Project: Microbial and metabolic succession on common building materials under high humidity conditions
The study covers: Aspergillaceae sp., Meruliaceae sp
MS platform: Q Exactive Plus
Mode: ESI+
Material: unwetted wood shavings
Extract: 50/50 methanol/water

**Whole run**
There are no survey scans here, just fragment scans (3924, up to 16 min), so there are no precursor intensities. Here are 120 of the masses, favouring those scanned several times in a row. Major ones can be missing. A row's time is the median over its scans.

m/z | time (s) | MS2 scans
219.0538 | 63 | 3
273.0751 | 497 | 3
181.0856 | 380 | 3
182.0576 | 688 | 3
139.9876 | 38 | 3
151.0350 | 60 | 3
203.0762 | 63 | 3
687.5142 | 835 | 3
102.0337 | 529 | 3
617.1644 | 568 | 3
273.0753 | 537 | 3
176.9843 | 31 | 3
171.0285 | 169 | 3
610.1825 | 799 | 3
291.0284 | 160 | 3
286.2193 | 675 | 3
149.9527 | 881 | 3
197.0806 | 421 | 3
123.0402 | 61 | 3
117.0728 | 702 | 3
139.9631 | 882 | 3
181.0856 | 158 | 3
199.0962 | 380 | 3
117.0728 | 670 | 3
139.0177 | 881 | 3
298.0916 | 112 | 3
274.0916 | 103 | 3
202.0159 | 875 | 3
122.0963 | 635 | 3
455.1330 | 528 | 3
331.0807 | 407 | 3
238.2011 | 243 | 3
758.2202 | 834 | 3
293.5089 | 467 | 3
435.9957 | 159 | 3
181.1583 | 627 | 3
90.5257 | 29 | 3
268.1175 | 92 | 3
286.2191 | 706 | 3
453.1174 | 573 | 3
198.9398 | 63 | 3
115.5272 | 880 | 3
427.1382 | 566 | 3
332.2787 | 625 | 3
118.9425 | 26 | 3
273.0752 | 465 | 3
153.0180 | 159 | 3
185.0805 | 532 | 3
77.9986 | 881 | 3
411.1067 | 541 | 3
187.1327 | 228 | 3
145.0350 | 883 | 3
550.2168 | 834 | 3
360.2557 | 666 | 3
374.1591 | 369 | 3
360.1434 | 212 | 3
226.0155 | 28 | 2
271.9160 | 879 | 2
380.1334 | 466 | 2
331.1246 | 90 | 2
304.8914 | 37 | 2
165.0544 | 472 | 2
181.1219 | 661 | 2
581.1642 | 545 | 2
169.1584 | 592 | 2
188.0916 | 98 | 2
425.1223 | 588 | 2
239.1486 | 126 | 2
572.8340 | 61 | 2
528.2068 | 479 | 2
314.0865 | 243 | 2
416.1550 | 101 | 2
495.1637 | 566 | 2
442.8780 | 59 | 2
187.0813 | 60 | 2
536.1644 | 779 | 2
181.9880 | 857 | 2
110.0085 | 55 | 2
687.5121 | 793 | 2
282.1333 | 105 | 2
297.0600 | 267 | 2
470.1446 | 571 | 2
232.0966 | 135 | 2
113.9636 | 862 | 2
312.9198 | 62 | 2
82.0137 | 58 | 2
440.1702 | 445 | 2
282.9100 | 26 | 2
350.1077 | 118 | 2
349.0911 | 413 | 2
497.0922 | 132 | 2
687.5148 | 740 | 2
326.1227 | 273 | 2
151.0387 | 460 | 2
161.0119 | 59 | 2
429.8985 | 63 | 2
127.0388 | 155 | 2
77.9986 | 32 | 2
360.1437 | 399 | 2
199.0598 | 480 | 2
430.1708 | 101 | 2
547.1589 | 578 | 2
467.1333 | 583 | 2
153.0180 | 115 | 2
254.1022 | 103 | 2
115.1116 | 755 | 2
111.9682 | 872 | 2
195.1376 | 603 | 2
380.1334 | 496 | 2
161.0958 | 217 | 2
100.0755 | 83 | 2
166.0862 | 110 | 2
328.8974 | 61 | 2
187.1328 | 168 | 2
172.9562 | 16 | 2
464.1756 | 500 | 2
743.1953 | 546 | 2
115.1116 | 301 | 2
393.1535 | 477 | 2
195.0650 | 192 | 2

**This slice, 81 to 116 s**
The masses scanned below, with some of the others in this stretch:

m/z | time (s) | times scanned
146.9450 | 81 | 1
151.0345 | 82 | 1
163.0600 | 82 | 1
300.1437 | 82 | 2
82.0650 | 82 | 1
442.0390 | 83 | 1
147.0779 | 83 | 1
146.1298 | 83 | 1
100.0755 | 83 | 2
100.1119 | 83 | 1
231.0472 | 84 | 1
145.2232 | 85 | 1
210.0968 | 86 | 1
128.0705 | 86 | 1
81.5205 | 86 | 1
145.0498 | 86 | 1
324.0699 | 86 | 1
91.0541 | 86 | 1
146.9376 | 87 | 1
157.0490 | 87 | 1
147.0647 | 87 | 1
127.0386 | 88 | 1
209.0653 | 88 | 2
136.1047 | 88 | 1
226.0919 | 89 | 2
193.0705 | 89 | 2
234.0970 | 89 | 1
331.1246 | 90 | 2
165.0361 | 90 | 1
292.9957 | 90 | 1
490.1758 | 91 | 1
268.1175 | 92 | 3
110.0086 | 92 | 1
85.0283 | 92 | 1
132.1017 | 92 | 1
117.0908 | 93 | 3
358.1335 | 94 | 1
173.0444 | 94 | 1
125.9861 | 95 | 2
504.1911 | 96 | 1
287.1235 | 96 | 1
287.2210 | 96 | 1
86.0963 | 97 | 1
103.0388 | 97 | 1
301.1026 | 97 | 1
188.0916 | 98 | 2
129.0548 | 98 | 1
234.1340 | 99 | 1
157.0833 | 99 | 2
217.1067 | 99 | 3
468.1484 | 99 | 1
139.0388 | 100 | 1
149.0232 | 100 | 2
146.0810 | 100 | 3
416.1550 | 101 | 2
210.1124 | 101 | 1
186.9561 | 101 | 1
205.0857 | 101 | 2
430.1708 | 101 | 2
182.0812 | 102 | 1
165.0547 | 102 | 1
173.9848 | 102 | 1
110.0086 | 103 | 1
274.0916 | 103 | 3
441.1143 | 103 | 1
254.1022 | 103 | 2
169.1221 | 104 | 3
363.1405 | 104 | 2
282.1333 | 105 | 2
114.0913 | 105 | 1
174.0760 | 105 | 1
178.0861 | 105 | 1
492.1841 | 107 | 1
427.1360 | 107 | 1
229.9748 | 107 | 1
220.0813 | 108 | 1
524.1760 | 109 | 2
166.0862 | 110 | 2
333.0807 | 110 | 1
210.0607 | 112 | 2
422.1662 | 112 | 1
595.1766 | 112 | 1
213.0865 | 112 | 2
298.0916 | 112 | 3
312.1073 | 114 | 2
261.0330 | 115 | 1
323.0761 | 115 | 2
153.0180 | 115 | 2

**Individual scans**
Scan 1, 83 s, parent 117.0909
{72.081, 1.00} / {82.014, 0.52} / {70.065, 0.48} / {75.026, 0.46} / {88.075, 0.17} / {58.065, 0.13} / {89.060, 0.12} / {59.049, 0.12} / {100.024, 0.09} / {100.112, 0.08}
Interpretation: Neutral losses: C2H4 to 89.060. Low-mass fragments fit 89.060 C4H9O2+, 88.075 C4H10NO+, 72.081 C4H10N+, 70.065 C4H8N+, 59.049 C3H7O+, 58.065 C3H8N+. Often a marker: 70.065 (proline immonium); isomers are possible.

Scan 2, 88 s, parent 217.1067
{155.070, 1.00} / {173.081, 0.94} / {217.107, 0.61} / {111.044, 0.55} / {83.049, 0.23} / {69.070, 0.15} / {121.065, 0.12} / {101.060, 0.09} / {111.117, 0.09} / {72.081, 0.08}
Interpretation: Composition C10H17O5+; not identified further. Confidence 0.99.
Assigned peaks:
  69.070 = C5H9+
  83.049 = C5H7O+
  101.060 = C5H9O2+
  111.044 = C6H7O2+
  111.117 = C8H15+
  121.065 = C8H9O+
  155.070 = C8H11O3+
  173.081 = C8H13O4+
  217.107 = precursor

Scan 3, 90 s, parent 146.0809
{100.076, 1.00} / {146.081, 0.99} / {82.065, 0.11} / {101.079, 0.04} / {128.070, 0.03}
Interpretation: Ion C6H12NO3+, likely [M+H]+ of C6H11NO3; structure open. Confidence 0.99. Class: Carboxylic acids and derivatives.
Candidates for C6H11NO3 [M+H]+, with the chance of each:
  CN1CC(O)CC1C(=O)O, p=14%
  O=C(O)C1CCC(O)CN1, p=9%
  not listed, p=77%
Assigned peaks:
  82.065 = C5H8N+
  100.076 = C5H10NO+
  146.081 = precursor

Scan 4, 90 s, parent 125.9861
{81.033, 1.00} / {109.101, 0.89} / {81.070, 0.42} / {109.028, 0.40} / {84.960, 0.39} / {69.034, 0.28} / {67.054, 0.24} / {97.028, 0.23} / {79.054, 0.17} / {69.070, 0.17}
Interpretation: Reads as inorganic or metal-containing ion. A better scan would help confirm this. Confidence 0.75.

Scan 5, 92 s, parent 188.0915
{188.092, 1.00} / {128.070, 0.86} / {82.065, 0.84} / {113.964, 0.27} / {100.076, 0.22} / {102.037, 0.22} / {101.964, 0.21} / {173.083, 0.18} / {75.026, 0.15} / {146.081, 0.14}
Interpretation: Ion C8H14NO4+, likely [M+H]+ of C8H13NO4; structure open. Confidence 0.81. Class: Carboxylic acids and derivatives.
Assigned peaks:
  82.065 = C5H8N+
  100.076 = C5H10NO+
  128.070 = C6H10NO2+
  146.081 = C6H12NO3+
  188.092 = precursor

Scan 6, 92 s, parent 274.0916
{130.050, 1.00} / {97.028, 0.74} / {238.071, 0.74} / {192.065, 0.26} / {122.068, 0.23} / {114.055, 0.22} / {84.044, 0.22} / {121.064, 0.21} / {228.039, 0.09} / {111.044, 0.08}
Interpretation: Composition C11H16NO7+; not identified further. Confidence 0.99.
Candidates for C11H17NO8 [M+H-H2O]+, with the chance of each:
  N-Fructosyl pyroglutamate, O=C(O)C1CCC(=O)N1CC1(O)OC(CO)C(O)C1O, p=12%
  O=C(O)C1CCC(=O)N1CC1(O)OCC(O)C(O)C1O, p=7%
  O=C(CN1C(=O)CCC1C(=O)O)C(O)C(O)C(O)CO, p=4%
  not listed, p=77%
Assigned peaks:
  84.044 = C4H6NO+
  97.028 = C5H5O2+
  111.044 = C6H7O2+
  114.055 = C5H8NO2+
  121.064 = C8H9O+
  130.050 = C5H8NO3+
  192.065 = C10H10NO3+
  238.071 = C11H12NO5+

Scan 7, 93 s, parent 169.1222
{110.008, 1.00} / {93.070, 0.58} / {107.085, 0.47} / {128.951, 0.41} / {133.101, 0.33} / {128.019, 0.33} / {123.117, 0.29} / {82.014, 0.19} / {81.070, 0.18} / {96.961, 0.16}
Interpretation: Ion C10H17O2+, likely [M+H]+ of C10H16O2; structure open. Some main peaks are unassigned, so the spectrum may be mixed.

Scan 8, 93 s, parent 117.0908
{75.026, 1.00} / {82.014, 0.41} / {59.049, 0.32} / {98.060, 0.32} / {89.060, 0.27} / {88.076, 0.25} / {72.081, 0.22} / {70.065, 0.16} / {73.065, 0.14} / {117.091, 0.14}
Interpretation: Neutral losses: C2H4 to 89.060. Low-mass fragments fit 89.060 C4H9O2+, 88.076 C4H10NO+, 73.065 C4H9O+, 72.081 C4H10N+, 70.065 C4H8N+, 59.049 C3H7O+. Often a marker: 89.060 (polyethylene glycol unit), 70.065 (proline immonium); isomers are possible.

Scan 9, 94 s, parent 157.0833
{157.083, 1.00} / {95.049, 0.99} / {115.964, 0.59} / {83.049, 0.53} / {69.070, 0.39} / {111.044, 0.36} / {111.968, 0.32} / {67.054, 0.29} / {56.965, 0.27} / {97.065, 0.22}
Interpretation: Tentative composition C6H14NaO3+.

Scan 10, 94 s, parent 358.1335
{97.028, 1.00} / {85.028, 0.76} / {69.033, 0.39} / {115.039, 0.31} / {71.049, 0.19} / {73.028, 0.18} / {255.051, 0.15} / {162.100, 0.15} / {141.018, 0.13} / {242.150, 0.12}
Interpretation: Ion C12H24NO11+, likely [M+NH4]+ of C12H20O11; structure open. Confidence 0.82.
Assigned peaks:
  69.033 = C4H5O+
  71.049 = C4H7O+
  73.028 = C3H5O2+
  85.028 = C4H5O2+
  97.028 = C5H5O2+
  115.039 = C5H7O3+
  141.018 = C6H5O4+
  255.051 = C11H11O7+

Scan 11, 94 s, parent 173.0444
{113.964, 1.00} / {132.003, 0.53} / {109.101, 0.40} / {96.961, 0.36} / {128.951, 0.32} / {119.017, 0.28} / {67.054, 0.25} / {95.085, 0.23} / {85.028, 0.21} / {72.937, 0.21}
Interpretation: Tentative composition C7H9O5+. Some main peaks are unassigned, so the spectrum may be mixed.

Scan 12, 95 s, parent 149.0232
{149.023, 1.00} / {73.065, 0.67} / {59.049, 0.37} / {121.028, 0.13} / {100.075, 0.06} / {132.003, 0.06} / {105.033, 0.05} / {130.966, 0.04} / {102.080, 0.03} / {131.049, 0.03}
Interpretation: Composition C8H5O3+; not identified further. A better scan would help confirm this.

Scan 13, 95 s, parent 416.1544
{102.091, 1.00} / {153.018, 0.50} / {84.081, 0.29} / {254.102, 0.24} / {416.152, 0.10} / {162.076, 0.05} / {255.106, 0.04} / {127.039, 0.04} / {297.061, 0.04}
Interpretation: Tentative composition C18H26NO10+. Confidence 0.61.
Assigned peaks:
  84.081 = C5H10N+
  102.091 = C5H12NO+
  127.039 = C6H7O3+
  153.018 = C7H5O4+
  162.076 = C6H12NO4+
  254.102 = C12H16NO5+
  297.061 = C13H13O8+
  416.152 = precursor

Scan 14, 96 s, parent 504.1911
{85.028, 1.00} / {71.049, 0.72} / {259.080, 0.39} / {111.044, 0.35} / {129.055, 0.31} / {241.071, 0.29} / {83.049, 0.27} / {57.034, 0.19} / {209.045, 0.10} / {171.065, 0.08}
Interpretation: Ion C18H34NO15+, likely [M+NH4]+ of C18H30O15; structure open. Confidence 0.98. Class: Organooxygen compounds.
Assigned peaks:
  57.034 = C3H5O+
  71.049 = C4H7O+
  83.049 = C5H7O+
  85.028 = C4H5O2+
  111.044 = C6H7O2+
  129.055 = C6H9O3+
  171.065 = C8H11O4+
  241.071 = C11H13O6+
  259.080 = C11H15O7+

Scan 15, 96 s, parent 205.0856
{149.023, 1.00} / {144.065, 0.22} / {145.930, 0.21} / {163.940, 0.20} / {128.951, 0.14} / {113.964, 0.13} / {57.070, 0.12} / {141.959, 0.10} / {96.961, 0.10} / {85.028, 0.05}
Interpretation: Tentative composition C12H13O3+. Confidence 0.87.
Candidates for C12H14O4 [M+H-H2O]+, with the chance of each:
  Diethyl phthalate, CCOC(=O)c1ccccc1C(=O)OCC, p=21%
  Monobutyl phthalate, CCCCOC(=O)c1ccccc1C(=O)O, p=9%
  not listed, p=70%
Assigned peaks:
  57.070 = C4H9+
  85.028 = C4H5O2+
  149.023 = C8H5O3+

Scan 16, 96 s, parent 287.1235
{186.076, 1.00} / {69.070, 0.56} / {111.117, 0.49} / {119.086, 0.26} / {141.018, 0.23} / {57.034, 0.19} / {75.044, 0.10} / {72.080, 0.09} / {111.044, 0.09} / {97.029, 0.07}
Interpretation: Ion C12H19N2O6+, likely [M+H]+ of C12H18N2O6; structure open. Confidence 0.72. Class: Carboxylic acids and derivatives.
Candidates, with the chance of each:
  O=C(O)C1CCN1CCC(C(=O)O)N1CCC1C(=O)O as [M+H]+ (in silico), p=10%
  Deoxymugineic acid (DMA), O=C(O)C(O)CCNC(CCN1CCC1C(=O)O)C(=O)O as [M+H-H2O]+, p=10%
  not listed, p=80%
Assigned peaks:
  57.034 = C3H5O+
  69.070 = C5H9+
  72.080 = C4H10N+
  75.044 = C3H7O2+
  97.029 = C5H5O2+
  111.044 = C6H7O2+
  111.117 = C8H15+
  119.086 = C9H11+
  141.018 = C6H5O4+
  186.076 = C8H12NO4+

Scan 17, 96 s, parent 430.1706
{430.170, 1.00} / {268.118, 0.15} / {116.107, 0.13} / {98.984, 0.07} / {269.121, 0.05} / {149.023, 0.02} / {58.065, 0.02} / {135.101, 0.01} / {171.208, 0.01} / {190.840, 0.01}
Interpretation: Neutral losses: C6H10O5 to 268.118. Low-mass fragments fit 135.101 C6H15O3+, 116.107 C6H14NO+, 58.065 C3H8N+.

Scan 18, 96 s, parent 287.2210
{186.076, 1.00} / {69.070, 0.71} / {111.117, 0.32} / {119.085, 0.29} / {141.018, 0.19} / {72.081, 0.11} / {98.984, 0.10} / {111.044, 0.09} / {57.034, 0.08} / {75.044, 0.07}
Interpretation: Tentative composition C16H31O4+.

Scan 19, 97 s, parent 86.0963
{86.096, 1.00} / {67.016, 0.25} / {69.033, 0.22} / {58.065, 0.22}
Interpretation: Ion C5H12N+, likely [M+H]+ of C5H11N; structure open.

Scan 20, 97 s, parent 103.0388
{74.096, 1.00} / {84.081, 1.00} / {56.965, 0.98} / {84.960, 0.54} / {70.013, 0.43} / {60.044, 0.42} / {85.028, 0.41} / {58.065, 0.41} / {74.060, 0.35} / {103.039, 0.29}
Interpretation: Neutral losses: H2O to 85.028. Low-mass fragments fit 85.028 C4H5O2+.

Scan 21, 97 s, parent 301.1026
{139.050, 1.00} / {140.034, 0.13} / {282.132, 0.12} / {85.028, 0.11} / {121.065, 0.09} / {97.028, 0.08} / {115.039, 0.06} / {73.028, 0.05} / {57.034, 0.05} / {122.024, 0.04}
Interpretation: Ion C12H17N2O7+, likely [M+H]+ of C12H16N2O7; structure open. Confidence 0.96.
Assigned peaks:
  57.034 = C3H5O+
  73.028 = C3H5O2+
  85.028 = C4H5O2+
  97.028 = C5H5O2+
  115.039 = C5H7O3+
  121.065 = C8H9O+
  139.050 = C6H7N2O2+
  140.034 = C6H6NO3+

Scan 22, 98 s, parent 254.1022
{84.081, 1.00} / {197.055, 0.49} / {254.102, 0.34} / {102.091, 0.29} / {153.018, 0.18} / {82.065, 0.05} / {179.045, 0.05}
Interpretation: Tentative composition C12H16NO5+. Confidence 0.64.
Candidates for C12H15NO5 [M+H]+, with the chance of each:
  CN1CCC(OC(=O)c2cc(O)c(O)c(O)c2)C1 (in silico), p=11%
  piperidin-1-yl 3,4,5-trihydroxybenzoate, O=C(ON1CCCCC1)c1cc(O)c(O)c(O)c1, p=3%
  not listed, p=86%
Assigned peaks:
  82.065 = C5H8N+
  84.081 = C5H10N+
  102.091 = C5H12NO+
  153.018 = C7H5O4+
  254.102 = precursor

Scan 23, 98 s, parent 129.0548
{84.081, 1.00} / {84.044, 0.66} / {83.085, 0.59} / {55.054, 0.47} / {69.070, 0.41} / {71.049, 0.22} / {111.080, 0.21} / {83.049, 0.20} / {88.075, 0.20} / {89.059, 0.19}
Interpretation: Neutral losses: CH2O2 to 83.049, C2H2O3 to 55.054. Low-mass fragments fit 89.059 C4H9O2+, 84.044 C4H6NO+, 83.049 C5H7O+, 71.049 C4H7O+, 69.070 C5H9+, 55.054 C4H7+. Often a marker: 89.059 (polyethylene glycol unit), 84.044 (glutamate or glutamine fragment); isomers are possible.

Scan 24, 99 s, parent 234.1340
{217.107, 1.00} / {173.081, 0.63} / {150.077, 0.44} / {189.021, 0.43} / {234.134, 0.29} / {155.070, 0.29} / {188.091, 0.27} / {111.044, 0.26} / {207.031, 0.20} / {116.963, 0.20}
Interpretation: Composition C10H20NO5+; not identified further. Confidence 1.00.
Assigned peaks:
  111.044 = C6H7O2+
  155.070 = C8H11O3+
  173.081 = C8H13O4+
  188.091 = C8H14NO4+
  217.107 = C10H17O5+
  234.134 = precursor

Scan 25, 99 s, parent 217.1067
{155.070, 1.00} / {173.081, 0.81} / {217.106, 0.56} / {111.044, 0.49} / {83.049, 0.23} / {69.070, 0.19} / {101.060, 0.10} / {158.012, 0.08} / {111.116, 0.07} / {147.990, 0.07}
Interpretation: Tentatively Lactone G (AA-DEG), O=C1CCCCC(=O)OCCOCCO1 (C10H16O5, [M+H]+). Confidence 0.60.
Candidates for C10H16O5 [M+H]+, with the chance of each:
  Lactone G (AA-DEG), O=C1CCCCC(=O)OCCOCCO1, p=60%
  not listed, p=40%
Assigned peaks:
  69.070 = C5H9+
  83.049 = C5H7O+
  101.060 = C5H9O2+
  111.044 = C6H7O2+
  111.116 = C8H15+
  155.070 = C8H11O3+
  173.081 = C8H13O4+
  217.106 = precursor

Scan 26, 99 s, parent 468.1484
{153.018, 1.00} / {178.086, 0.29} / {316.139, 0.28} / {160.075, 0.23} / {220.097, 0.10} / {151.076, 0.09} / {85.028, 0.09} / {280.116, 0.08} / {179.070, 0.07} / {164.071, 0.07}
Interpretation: Formula candidates: C21H26NO11+, score 0.71. Top candidate: [M+NH4]+ of C21H22O11. If C21H26NO11+: peaks explained: 316.139 C14H22NO7+, 220.097 C12H14NO3+, 179.070 C10H11O3+, 178.086 C10H12NO2+, 164.071 C9H10NO2+, 160.075 C10H10NO+, 153.018 C7H5O4+, 151.076 C9H11O2+, 85.028 C4H5O2+.

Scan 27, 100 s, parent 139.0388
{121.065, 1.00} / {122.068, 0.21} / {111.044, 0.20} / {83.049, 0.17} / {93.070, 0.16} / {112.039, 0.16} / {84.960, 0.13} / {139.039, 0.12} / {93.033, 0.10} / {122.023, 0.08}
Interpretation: Composition C7H7O3+; not identified further. A better scan would help confirm this. Some main peaks are unassigned, so the spectrum may be mixed.

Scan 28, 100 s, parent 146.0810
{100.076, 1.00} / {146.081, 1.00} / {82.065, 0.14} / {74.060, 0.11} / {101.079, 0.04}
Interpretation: Composition C6H12NO3+; not identified further. Confidence 1.00.
Assigned peaks:
  74.060 = C3H8NO+
  82.065 = C5H8N+
  100.076 = C5H10NO+
  146.081 = precursor

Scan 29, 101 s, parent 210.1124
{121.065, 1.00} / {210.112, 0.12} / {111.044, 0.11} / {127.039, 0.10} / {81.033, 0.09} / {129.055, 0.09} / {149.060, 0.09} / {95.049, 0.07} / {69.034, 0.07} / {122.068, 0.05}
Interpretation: Composition C11H16NO3+; not identified further. Confidence 1.00.
Assigned peaks:
  69.034 = C4H5O+
  81.033 = C5H5O+
  95.049 = C6H7O+
  111.044 = C6H7O2+
  121.065 = C8H9O+
  127.039 = C6H7O3+
  129.055 = C6H9O3+
  149.060 = C9H9O2+
  210.112 = precursor

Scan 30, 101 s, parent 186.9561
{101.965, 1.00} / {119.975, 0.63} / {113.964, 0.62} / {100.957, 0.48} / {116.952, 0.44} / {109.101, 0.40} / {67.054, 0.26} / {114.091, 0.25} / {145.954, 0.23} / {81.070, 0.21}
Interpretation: Reads as inorganic or metal-containing ion. Confidence 0.80.

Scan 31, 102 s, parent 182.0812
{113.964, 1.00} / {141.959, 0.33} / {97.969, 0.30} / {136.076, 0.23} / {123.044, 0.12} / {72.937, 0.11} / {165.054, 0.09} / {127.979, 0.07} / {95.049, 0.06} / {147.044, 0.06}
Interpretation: Composition C9H12NO3+; not identified further. Some main peaks are unassigned, so the spectrum may be mixed.

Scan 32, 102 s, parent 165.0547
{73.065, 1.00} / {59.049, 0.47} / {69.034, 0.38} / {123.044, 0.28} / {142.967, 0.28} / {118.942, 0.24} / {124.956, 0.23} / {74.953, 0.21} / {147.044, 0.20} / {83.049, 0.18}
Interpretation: Composition C9H9O3+; not identified further.

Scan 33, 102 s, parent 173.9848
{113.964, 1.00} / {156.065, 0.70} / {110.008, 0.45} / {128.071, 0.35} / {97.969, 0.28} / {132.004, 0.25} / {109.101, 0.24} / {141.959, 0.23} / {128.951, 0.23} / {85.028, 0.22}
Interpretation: Neutral losses: CH4O to 141.959, C2H4O2 to 113.964.

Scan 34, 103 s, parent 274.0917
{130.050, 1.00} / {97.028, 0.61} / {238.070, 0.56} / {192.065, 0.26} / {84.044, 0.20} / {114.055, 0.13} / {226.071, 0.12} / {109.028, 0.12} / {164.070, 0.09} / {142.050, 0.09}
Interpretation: Composition C11H16NO7+; not identified further. Confidence 0.99. Class: Carboxylic acids and derivatives.
Candidates for C11H17NO8 [M+H-H2O]+, with the chance of each:
  N-Fructosyl pyroglutamate, O=C(O)C1CCC(=O)N1CC1(O)OC(CO)C(O)C1O, p=12%
  O=C(O)C1CCC(=O)N1CC1(O)OCC(O)C(O)C1O, p=7%
  O=C(CN1C(=O)CCC1C(=O)O)C(O)C(O)C(O)CO, p=4%
  not listed, p=77%
Assigned peaks:
  84.044 = C4H6NO+
  97.028 = C5H5O2+
  109.028 = C6H5O2+
  114.055 = C5H8NO2+
  130.050 = C5H8NO3+
  142.050 = C6H8NO3+
  164.070 = C9H10NO2+
  192.065 = C10H10NO3+
  226.071 = C10H12NO5+
  238.070 = C11H12NO5+

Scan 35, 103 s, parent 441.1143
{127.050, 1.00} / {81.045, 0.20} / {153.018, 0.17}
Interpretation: Formula candidates: C19H25N2O6S2+, score 0.60; C18H21N2O11+, score 0.30; C19H17N6O7+, score 0.10. Top candidate: [M+H]+ of C19H24N2O6S2. If C19H25N2O6S2+: peaks explained: 153.018 C7H5O4+, 127.050 C5H7N2O2+, 81.045 C4H5N2+.

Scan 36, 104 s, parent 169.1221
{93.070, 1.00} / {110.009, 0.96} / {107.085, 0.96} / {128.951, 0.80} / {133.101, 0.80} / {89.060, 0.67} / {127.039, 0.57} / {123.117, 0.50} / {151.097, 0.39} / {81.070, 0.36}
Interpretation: Ion C10H17O2+, likely [M+H]+ of C10H16O2; structure open. Confidence 0.91.
Assigned peaks:
  81.070 = C6H9+
  93.070 = C7H9+
  107.085 = C8H11+
  123.117 = C9H15+
  133.101 = C10H13+

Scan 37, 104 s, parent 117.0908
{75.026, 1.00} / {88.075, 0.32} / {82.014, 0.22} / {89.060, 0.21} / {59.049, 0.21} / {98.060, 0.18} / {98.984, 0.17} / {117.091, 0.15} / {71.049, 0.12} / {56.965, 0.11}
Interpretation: Tentative composition C6H13O2+. A better scan would help confirm this. Some main peaks are unassigned, so the spectrum may be mixed.

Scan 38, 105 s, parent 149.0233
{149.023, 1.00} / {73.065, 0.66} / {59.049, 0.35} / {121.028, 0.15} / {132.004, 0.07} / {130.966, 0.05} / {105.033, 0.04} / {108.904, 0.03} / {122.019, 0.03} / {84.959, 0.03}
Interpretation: Composition C8H5O3+; not identified further. A better scan would help confirm this.

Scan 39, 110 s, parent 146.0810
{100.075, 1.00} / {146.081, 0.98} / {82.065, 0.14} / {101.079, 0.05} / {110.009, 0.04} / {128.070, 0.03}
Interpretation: Ion C6H12NO3+, likely [M+H]+ of C6H11NO3; structure open. Confidence 0.97.
Candidates for C6H11NO3 [M+H]+, with the chance of each:
  CN1CC(O)CC1C(=O)O, p=7%
  O=C(O)C1CCC(O)CN1, p=6%
  not listed, p=87%
Assigned peaks:
  82.065 = C5H8N+
  100.075 = C5H10NO+
  146.081 = precursor

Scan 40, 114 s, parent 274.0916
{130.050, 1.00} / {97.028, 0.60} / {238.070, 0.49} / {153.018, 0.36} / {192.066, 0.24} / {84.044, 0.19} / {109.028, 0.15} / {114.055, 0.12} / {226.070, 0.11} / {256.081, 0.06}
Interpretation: Composition C11H16NO7+; not identified further. Confidence 0.99.
Candidates for C11H17NO8 [M+H-H2O]+, with the chance of each:
  N-Fructosyl pyroglutamate, O=C(O)C1CCC(=O)N1CC1(O)OC(CO)C(O)C1O, p=12%
  O=C(O)C1CCC(=O)N1CC1(O)OCC(O)C(O)C1O, p=7%
  O=C(CN1C(=O)CCC1C(=O)O)C(O)C(O)C(O)CO, p=4%
  not listed, p=77%
Assigned peaks:
  84.044 = C4H6NO+
  97.028 = C5H5O2+
  109.028 = C6H5O2+
  114.055 = C5H8NO2+
  130.050 = C5H8NO3+
  153.018 = C7H5O4+
  192.066 = C10H10NO3+
  226.070 = C10H12NO5+
  238.070 = C11H12NO5+
  256.081 = C11H14NO6+

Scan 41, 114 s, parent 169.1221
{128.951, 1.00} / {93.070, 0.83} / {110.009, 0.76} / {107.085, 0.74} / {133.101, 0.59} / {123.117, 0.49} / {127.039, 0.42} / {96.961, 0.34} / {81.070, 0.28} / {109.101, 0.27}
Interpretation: Ion C10H17O2+, likely [M+H]+ of C10H16O2; structure open. Confidence 0.90.
Assigned peaks:
  81.070 = C6H9+
  93.070 = C7H9+
  107.085 = C8H11+
  109.101 = C8H13+
  123.117 = C9H15+
  133.101 = C10H13+

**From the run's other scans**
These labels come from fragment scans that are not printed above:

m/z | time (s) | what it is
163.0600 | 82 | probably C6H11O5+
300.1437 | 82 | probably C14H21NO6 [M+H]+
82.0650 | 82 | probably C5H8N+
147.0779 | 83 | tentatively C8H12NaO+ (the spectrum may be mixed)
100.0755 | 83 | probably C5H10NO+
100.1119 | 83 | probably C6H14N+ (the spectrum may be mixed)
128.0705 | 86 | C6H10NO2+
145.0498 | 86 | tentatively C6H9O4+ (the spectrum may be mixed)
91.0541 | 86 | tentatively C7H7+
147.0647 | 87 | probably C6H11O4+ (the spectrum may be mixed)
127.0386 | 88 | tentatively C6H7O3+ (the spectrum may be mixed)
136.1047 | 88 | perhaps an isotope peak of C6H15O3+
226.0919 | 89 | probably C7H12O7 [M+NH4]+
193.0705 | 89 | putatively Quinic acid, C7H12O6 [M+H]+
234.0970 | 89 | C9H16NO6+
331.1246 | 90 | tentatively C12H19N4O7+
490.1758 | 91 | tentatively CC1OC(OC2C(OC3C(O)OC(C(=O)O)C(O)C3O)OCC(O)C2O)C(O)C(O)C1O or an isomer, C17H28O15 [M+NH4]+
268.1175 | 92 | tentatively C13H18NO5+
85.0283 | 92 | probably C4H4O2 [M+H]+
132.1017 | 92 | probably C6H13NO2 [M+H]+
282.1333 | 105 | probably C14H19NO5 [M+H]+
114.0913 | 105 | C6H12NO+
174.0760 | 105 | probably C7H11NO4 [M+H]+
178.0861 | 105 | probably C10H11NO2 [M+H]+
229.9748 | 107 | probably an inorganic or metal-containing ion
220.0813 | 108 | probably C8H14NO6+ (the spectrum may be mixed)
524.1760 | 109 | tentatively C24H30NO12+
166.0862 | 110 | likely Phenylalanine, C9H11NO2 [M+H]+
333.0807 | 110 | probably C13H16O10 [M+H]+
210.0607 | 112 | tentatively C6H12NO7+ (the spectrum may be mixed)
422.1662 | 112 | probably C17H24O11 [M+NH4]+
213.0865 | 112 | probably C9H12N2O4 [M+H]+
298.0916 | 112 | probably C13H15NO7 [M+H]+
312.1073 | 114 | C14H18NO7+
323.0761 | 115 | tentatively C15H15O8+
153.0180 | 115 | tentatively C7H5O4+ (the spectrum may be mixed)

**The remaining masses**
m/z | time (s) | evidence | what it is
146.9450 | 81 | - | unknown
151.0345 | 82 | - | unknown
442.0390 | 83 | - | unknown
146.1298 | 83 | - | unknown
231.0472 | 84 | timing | probably [M+Na]+ of the molecule that gives 226.0919 (C7H12O7)
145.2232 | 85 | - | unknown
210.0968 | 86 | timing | probably [M+NH4]+ of the molecule that gives 193.0705 (putatively Quinic acid)
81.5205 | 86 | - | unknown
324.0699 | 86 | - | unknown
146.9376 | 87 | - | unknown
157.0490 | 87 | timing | probably [M+H-2H2O]+ of the molecule that gives 193.0705 (putatively Quinic acid)
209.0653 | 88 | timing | probably [M+H]+ of the molecule that gives 226.0919 (C7H12O7)
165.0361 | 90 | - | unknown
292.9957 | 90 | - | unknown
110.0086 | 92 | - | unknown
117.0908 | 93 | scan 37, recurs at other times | tentatively C6H13O2+ (the spectrum may be mixed) (perhaps background, or a peak's tail)
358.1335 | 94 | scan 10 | probably C12H20O11 [M+NH4]+
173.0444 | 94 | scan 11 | tentatively C7H9O5+ (the spectrum may be mixed)
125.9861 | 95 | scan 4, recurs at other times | probably an inorganic or metal-containing ion (perhaps background, or a peak's tail)
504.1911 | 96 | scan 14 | probably C18H30O15 [M+NH4]+
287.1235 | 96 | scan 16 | probably C12H18N2O6 [M+H]+
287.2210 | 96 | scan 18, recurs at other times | tentatively C16H31O4+ (perhaps background, or a peak's tail)
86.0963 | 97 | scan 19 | probably C5H11N [M+H]+
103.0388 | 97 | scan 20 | unknown
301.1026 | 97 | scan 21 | probably C12H16N2O7 [M+H]+
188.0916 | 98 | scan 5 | probably C8H13NO4 [M+H]+
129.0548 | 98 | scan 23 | unknown
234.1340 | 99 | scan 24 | C10H20NO5+
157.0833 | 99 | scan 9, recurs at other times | tentatively C6H14NaO3+ (perhaps background, or a peak's tail)
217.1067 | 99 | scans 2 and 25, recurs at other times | tentatively Lactone G (AA-DEG), C10H16O5 [M+H]+, usually a lab contaminant (perhaps background, or a peak's tail)
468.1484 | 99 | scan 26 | unknown
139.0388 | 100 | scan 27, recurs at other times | probably C7H7O3+ (the spectrum may be mixed) (perhaps background, or a peak's tail)
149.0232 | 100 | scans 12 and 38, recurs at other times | probably C8H5O3+ (perhaps background, or a peak's tail)
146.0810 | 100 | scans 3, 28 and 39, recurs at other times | probably C6H11NO3 [M+H]+ (perhaps background, or a peak's tail)
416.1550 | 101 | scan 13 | tentatively C18H26NO10+
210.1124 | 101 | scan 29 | C11H16NO3+
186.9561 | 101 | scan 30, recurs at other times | probably an inorganic or metal-containing ion (perhaps background, or a peak's tail)
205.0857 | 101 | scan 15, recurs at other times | tentatively C12H13O3+ (perhaps background, or a peak's tail)
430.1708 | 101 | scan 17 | unknown
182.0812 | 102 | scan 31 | probably C9H12NO3+ (the spectrum may be mixed)
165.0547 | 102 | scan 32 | probably C9H9O3+
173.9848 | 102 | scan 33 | unknown
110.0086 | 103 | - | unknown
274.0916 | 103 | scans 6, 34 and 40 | C11H16NO7+
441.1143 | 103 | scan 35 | unknown
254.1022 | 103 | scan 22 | tentatively C12H16NO5+
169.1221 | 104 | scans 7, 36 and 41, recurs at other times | probably C10H16O2 [M+H]+ (the spectrum may be mixed) (perhaps background, or a peak's tail)
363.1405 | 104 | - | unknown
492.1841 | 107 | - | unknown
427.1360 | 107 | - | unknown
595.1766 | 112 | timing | probably [2M+H]+ of the molecule that gives 298.0916 (C13H15NO7)
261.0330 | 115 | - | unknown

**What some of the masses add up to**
- At 89 s, 3 masses probably come from one molecule, C7H12O7: 226.0919 [M+NH4]+, 209.0653 [M+H]+ and 231.0472 [M+Na]+.
- At 89 s, 3 masses probably come from one molecule, putatively Quinic acid (C7H12O6): 193.0705 [M+H]+, 210.0968 [M+NH4]+ and 157.0490 [M+H-2H2O]+.
- At 112 s, 2 masses probably come from one molecule, C13H15NO7: 298.0916 [M+H]+ and 595.1766 [2M+H]+.